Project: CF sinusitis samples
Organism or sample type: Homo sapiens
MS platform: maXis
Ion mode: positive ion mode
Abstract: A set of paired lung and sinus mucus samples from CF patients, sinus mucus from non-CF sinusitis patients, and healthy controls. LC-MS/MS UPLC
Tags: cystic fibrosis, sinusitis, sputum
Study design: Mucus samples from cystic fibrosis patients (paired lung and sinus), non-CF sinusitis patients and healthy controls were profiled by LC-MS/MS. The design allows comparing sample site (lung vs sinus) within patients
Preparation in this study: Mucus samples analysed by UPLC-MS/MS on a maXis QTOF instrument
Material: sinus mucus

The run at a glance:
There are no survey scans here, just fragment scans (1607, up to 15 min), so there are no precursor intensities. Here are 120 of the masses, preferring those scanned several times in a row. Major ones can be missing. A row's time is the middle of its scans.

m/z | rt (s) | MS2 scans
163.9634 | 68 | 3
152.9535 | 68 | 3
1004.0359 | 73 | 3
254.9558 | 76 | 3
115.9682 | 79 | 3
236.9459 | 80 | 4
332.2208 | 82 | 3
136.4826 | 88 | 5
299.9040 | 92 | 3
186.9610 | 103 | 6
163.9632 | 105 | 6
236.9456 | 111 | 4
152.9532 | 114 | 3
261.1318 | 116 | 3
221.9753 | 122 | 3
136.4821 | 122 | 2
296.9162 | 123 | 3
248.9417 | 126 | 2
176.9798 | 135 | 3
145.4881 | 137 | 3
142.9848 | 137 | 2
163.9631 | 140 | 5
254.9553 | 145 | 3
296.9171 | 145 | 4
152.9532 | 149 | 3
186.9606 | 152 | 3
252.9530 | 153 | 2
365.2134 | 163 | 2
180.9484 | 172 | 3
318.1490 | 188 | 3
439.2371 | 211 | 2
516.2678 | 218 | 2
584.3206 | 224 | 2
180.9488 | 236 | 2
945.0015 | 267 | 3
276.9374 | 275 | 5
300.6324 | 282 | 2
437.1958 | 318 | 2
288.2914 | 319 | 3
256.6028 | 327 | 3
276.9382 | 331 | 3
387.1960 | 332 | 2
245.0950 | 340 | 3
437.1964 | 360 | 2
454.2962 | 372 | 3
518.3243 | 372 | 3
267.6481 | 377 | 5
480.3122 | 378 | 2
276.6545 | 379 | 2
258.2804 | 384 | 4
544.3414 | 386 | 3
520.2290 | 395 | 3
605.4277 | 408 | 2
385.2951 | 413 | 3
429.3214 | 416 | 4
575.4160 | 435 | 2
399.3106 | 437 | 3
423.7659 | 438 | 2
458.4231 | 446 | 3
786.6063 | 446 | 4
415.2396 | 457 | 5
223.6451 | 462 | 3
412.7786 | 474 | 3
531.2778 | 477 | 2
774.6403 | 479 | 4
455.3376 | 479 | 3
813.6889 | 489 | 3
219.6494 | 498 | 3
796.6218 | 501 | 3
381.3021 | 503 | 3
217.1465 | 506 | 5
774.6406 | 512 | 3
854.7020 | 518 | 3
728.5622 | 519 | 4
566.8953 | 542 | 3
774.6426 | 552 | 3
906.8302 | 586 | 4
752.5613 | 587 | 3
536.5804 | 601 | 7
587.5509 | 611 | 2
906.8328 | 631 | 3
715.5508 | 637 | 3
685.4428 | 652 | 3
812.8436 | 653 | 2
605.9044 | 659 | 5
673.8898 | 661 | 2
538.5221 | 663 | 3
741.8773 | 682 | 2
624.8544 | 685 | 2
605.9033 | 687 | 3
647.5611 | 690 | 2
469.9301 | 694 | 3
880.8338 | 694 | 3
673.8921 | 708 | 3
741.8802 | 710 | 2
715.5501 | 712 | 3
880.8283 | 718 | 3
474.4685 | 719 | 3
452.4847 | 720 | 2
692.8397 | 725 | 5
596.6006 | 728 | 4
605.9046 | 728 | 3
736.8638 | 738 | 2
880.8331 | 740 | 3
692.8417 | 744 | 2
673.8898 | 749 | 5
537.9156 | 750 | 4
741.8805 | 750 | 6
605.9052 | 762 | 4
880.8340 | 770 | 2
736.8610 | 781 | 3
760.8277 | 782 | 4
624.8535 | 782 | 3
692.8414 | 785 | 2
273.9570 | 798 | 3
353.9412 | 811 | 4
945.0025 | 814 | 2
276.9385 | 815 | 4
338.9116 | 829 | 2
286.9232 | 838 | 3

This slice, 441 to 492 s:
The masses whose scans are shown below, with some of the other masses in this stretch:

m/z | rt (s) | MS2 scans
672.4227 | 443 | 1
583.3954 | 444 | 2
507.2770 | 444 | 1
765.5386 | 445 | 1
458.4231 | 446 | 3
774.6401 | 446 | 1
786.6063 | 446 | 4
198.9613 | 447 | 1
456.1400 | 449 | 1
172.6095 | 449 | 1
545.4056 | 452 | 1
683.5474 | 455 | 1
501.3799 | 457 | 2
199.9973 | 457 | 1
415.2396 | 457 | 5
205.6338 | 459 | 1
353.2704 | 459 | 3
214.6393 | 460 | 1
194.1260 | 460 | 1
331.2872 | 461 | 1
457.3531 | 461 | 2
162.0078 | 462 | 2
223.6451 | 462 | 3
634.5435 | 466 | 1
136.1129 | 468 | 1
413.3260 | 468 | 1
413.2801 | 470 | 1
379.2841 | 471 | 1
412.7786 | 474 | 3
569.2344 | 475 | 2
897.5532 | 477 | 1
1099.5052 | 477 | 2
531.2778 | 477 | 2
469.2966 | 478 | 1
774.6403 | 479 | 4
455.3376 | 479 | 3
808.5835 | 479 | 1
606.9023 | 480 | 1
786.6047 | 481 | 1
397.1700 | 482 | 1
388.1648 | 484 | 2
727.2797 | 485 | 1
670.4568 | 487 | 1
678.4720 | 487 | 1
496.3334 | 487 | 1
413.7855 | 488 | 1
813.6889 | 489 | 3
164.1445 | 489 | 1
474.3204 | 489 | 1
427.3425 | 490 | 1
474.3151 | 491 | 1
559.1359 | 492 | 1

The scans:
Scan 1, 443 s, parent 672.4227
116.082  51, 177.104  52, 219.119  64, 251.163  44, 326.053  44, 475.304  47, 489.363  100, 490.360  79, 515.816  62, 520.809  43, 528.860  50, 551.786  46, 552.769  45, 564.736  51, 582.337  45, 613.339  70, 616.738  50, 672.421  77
Tentative composition C33H64NNaO9P+. Another ion of the same compound would help confirm this.

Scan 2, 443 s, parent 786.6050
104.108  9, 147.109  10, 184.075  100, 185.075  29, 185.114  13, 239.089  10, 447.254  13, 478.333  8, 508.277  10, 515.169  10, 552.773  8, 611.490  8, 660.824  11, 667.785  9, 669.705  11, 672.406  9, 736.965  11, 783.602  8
Lipid: PC 36:2 (C44H84NO8P, [M+H]+).
Peak assignments:
- 104.108 C5H14NO+
- 184.075 C5H15NO4P+
- 447.254 C22H40O7P+
- 478.333 C24H49NO6P+

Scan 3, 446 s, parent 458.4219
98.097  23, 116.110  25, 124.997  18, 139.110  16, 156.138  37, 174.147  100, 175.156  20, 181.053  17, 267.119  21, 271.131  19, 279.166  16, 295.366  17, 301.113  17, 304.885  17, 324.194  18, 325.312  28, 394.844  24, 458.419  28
Tentative composition C27H56NO4+. This scan alone may not settle the call. Much of the strong signal is not assigned to this ion.

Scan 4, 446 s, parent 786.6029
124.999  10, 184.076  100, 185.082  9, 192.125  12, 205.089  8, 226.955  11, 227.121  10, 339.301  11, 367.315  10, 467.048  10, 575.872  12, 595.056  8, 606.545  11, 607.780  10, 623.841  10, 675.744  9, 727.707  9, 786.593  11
Fragments are those of a phosphatidylcholine. Mass fits PC 36:2, C44H84NO8P, as [M+H]+. Sum composition; the individual chains are not resolved.
Peak assignments:
- 124.999 C2H6O4P+
- 184.076 C12H10NO+
- 185.082 C9H13O4+
- 192.125 C8H18NO4+

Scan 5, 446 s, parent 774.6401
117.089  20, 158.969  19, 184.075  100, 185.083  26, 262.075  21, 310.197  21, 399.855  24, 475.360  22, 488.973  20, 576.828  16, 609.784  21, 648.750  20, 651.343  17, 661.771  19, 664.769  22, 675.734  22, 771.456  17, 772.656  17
[M+H]+ of PC O-36:1, C44H88NO7P (rule-based lipid annotation).
Peak assignments:
- 158.969 CH4O7P+

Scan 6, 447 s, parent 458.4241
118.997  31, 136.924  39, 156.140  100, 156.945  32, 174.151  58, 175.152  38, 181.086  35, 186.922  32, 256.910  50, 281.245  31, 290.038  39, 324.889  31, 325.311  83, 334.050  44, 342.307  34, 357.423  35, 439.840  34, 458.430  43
Tentative composition C27H56NO4+. This scan alone may not settle the call. Much of the strong signal is not assigned to this ion.

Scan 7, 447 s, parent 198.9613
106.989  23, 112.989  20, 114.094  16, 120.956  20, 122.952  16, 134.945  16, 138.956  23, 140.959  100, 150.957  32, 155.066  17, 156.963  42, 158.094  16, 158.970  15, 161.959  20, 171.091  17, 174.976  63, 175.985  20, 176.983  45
Likely inorganic or metal-containing ion.

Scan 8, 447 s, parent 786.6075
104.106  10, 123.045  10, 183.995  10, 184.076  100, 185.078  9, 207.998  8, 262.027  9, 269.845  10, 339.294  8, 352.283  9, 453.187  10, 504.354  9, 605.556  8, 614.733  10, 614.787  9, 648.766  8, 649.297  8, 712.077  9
Fragments are those of a phosphatidylcholine. Mass fits PC 36:2, C44H84NO8P, as [M+H]+.
Peak assignments:
- 123.045 C7H7O2+
- 184.076 C12H10NO+

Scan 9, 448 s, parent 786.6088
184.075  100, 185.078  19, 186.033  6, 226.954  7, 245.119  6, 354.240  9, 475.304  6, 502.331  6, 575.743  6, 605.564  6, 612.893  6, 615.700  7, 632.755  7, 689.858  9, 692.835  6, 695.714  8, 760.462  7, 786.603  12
phosphatidylcholine; PC 36:2; C44H84NO8P; [M+H]+.
Peak assignments:
- 184.075 C5H15NO4P+
- 186.033 C7H9NO3P+
- 245.119 C15H17O3+
- 502.331 C26H49NO6P+
- 605.564 C36H78O4P+ (C8H7NO4 lost)
- 786.603 C44H85NO8P+ (precursor)

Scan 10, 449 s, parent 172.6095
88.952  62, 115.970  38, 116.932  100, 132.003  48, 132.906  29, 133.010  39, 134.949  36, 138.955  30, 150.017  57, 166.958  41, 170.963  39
Likely inorganic or metal-containing ion.

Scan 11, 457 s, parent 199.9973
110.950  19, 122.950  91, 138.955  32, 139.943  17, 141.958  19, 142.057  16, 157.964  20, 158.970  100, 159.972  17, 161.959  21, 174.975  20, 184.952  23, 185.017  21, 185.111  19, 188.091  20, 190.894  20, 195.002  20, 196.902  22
Likely inorganic or metal-containing ion.

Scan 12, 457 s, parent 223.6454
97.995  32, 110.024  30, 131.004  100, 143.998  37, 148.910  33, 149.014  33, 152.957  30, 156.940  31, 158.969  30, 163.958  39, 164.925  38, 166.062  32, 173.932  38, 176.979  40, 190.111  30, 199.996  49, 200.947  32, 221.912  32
Likely inorganic or metal-containing ion.

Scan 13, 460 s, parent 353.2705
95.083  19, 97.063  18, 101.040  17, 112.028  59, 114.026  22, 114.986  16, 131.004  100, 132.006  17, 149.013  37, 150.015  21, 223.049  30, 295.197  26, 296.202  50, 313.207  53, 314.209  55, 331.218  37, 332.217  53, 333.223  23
Tentative composition C19H38NaO4+. Another ion of the same compound would help confirm this. Much of the strong signal is not assigned to this ion.

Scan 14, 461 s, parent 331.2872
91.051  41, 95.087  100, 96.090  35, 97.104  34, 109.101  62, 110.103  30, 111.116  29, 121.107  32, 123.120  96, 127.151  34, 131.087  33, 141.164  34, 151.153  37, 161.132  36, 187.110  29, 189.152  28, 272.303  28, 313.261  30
Tentative composition C19H39O4+. Much of the strong signal is not assigned to this ion.

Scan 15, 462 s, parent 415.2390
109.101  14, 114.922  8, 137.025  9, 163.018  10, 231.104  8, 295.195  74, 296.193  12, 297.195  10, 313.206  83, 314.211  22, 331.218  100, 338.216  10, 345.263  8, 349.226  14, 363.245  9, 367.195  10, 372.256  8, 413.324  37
Not annotated.

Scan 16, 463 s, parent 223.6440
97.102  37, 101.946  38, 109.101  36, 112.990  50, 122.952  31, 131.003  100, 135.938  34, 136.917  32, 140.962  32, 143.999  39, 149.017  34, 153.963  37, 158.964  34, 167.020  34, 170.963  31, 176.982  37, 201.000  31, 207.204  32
Unknown.

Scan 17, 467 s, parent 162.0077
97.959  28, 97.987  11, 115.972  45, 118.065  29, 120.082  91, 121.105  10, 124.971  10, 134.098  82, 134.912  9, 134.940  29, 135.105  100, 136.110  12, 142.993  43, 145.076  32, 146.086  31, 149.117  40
No annotation.

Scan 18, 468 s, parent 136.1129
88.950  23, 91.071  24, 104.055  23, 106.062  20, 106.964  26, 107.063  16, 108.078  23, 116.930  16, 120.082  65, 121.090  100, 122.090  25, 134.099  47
The ion is C9H14N+. This scan alone may not settle the call. Much of the strong signal is not assigned to this ion.

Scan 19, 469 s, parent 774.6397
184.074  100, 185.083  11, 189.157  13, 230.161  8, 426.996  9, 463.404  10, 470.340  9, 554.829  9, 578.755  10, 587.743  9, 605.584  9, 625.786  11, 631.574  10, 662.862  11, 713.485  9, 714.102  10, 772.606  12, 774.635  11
[M+H]+ of PC O-36:1, C44H88NO7P (rule-based lipid annotation). Sum composition; the individual chains are not resolved.
Peak assignments:
- 184.074 C5H15NO4P+
- 185.083 C9H13O4+
- 774.635 C44H89NO7P+ (precursor)

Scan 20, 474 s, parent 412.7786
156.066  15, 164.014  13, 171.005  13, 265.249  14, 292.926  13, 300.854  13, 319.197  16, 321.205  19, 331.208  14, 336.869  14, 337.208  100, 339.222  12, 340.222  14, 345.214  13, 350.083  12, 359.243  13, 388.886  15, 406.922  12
No confident match or formula.

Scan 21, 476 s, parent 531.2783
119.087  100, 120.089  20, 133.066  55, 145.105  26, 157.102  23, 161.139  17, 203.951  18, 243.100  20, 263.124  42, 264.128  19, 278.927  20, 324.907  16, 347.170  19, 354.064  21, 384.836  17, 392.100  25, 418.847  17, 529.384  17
No confident match or formula.

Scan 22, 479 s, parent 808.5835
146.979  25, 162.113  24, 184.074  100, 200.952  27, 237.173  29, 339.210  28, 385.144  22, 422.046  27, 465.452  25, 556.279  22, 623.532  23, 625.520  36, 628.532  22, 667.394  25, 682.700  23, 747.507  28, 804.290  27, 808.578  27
Tentative composition C44H84NNaO8P+. Another ion of the same compound would help confirm this.

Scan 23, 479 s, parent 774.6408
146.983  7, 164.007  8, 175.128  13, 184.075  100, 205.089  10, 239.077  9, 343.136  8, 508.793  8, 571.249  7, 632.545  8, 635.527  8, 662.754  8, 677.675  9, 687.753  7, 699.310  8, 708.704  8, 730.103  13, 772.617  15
Likely the lipid PC O-36:1 (C44H88NO7P, [M+H]+).
Peak assignments:
- 184.075 C5H15NO4P+

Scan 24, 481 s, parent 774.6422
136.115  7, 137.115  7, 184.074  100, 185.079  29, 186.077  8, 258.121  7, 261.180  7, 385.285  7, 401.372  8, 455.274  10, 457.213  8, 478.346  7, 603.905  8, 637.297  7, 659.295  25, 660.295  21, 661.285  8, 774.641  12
Lipid: PC O-36:1 (C44H88NO7P, [M+H]+).
Peak assignments:
- 184.074 C5H15NO4P+
- 774.641 C44H89NO7P+ (precursor)

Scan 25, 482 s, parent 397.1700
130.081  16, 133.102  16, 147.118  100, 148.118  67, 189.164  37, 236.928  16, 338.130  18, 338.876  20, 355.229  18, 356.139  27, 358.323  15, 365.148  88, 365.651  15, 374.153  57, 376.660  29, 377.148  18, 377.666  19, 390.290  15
Unassigned.

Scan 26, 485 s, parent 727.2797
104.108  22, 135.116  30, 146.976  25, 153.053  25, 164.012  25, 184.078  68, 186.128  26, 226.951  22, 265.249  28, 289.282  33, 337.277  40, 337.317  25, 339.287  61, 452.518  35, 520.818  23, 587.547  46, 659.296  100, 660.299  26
No annotation.

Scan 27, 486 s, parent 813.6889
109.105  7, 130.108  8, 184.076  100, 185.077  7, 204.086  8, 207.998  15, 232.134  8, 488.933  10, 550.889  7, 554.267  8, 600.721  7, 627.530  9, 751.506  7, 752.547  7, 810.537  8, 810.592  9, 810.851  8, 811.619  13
sphingomyelin; SM 42:2;O2; C47H93N2O6P; [M+H]+. Sum composition; the individual chains are not resolved.
Peak assignments:
- 232.134 C14H18NO2+

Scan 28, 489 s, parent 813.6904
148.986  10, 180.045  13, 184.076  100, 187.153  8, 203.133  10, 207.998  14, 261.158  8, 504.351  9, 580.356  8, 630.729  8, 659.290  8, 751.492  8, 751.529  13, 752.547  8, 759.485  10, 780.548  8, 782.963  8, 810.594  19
Likely the lipid SM 42:2;O2 (C47H93N2O6P, [M+H]+).
Peak assignments:
- 184.076 C12H10NO+

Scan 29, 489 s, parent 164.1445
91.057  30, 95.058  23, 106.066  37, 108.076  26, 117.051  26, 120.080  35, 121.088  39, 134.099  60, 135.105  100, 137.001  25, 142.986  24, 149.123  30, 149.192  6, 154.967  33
Ion C11H18N+, likely [M+H]+ of C11H17N; structure open. Much of the strong signal is not assigned to this ion.

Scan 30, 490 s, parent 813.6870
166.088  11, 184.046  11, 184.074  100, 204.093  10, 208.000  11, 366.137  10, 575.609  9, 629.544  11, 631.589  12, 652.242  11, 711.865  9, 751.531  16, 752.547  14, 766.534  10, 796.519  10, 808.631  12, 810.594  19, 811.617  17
Tentative composition C47H94N2O6P+. This scan alone may not settle the call.

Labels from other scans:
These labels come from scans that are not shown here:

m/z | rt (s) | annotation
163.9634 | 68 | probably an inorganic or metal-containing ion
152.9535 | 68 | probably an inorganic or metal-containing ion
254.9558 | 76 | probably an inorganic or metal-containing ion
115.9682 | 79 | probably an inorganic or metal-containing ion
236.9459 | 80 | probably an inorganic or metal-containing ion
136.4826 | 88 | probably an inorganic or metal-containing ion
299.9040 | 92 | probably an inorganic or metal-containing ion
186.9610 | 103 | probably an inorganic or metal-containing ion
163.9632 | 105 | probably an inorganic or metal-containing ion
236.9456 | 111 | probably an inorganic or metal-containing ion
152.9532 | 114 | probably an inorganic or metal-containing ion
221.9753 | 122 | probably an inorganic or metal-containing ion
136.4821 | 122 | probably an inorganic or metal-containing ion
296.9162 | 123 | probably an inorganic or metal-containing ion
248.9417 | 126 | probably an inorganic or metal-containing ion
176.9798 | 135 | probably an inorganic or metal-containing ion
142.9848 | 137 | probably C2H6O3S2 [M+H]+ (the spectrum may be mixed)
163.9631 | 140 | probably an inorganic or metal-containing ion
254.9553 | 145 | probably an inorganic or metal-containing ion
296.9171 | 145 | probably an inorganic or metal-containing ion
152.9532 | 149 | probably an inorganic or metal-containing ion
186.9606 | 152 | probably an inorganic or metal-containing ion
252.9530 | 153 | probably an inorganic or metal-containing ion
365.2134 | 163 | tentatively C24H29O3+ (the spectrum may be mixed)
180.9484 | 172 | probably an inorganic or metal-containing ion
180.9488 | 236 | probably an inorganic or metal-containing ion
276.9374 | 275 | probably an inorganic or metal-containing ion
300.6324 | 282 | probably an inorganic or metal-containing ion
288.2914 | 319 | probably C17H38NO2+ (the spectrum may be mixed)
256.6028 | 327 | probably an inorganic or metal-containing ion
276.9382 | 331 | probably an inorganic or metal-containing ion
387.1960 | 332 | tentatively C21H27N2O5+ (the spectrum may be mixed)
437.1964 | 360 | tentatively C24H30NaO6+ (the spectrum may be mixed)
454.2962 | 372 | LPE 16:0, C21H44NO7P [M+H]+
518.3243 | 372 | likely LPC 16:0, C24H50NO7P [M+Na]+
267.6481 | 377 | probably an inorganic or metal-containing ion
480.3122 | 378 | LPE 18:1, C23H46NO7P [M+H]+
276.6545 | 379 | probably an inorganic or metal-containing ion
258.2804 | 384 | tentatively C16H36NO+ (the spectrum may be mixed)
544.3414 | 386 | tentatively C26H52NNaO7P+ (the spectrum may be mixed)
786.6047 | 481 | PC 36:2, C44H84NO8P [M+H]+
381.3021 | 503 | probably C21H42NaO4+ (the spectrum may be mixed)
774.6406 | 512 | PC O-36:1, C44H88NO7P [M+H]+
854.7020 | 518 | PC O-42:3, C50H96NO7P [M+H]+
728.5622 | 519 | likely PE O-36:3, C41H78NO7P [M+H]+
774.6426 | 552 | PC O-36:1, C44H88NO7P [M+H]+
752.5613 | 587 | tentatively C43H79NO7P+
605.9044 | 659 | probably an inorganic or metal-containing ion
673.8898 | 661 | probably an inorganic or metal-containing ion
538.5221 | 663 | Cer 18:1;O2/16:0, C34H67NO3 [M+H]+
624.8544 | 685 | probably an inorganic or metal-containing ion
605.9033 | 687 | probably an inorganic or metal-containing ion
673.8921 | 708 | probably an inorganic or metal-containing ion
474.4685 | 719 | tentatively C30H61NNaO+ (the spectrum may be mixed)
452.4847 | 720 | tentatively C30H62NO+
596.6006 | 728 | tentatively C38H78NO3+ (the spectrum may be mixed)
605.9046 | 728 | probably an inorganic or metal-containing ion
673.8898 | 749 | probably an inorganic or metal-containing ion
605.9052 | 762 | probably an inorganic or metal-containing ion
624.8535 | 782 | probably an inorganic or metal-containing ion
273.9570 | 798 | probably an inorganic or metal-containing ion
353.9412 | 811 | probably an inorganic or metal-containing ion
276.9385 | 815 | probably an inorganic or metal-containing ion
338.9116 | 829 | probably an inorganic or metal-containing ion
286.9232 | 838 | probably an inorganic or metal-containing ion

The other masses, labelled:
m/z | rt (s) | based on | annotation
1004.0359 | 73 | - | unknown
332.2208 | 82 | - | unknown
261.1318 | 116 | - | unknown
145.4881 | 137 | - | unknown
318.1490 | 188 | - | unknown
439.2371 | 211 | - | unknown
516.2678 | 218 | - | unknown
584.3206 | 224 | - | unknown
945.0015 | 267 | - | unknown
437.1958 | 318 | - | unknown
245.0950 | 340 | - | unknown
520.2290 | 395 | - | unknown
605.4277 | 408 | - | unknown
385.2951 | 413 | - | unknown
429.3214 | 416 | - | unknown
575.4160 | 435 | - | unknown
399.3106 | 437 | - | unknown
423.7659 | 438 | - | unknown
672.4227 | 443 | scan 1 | tentatively C33H64NNaO9P+
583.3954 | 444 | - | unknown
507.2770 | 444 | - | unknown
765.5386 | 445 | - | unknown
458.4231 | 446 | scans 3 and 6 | tentatively C27H56NO4+ (the spectrum may be mixed)
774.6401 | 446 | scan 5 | PC O-36:1, C44H88NO7P [M+H]+
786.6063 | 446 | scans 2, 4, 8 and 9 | PC 36:2, C44H84NO8P [M+H]+
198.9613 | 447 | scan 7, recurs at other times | probably an inorganic or metal-containing ion (perhaps background, or a peak's tail)
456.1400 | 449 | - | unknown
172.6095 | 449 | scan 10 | probably an inorganic or metal-containing ion
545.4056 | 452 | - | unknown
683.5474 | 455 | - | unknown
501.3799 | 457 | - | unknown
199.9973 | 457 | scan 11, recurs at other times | probably an inorganic or metal-containing ion (perhaps background, or a peak's tail)
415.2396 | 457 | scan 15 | unknown
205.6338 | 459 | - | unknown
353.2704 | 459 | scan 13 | tentatively C19H38NaO4+ (the spectrum may be mixed)
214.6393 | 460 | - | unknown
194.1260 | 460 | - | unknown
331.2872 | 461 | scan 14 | tentatively C19H39O4+ (the spectrum may be mixed)
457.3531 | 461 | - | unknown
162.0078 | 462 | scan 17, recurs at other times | unknown (perhaps background, or a peak's tail)
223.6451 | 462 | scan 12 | probably an inorganic or metal-containing ion
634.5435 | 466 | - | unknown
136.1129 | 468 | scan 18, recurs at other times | probably C9H14N+ (the spectrum may be mixed) (perhaps background, or a peak's tail)
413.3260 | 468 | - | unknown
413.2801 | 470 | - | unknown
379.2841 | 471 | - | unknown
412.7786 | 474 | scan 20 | unknown
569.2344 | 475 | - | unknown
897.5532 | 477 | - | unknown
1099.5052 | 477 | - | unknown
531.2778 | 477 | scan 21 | unknown
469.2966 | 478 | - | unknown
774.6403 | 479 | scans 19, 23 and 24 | PC O-36:1, C44H88NO7P [M+H]+
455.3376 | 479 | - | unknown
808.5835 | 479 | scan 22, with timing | probably [M+Na]+ of the molecule that gives 786.6047 (PC 36:2)
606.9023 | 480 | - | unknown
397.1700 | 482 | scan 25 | unknown
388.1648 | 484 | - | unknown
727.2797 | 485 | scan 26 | unknown
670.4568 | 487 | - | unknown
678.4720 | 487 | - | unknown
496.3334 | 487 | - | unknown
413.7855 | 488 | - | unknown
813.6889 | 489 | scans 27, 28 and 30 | SM 42:2;O2, C47H93N2O6P [M+H]+
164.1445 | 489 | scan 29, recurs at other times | probably C11H17N [M+H]+ (the spectrum may be mixed) (perhaps background, or a peak's tail)
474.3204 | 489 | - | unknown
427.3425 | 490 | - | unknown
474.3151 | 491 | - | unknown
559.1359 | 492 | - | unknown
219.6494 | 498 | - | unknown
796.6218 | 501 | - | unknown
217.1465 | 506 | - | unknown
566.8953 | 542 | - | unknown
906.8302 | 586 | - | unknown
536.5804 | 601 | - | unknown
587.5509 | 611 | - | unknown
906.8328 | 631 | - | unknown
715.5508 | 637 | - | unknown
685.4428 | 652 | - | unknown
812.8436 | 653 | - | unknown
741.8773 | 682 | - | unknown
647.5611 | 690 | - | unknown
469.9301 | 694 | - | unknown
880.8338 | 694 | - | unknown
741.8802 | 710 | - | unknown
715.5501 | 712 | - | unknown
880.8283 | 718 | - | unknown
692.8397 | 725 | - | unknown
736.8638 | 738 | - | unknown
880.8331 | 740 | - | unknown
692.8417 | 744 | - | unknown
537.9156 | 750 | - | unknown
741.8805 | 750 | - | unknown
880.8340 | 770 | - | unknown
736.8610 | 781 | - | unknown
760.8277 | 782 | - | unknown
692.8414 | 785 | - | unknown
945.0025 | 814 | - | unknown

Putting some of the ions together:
- At 481 s, 2 masses probably come from one molecule, PC 36:2 (C44H84NO8P): 786.6047 [M+H]+ and 808.5835 [M+Na]+.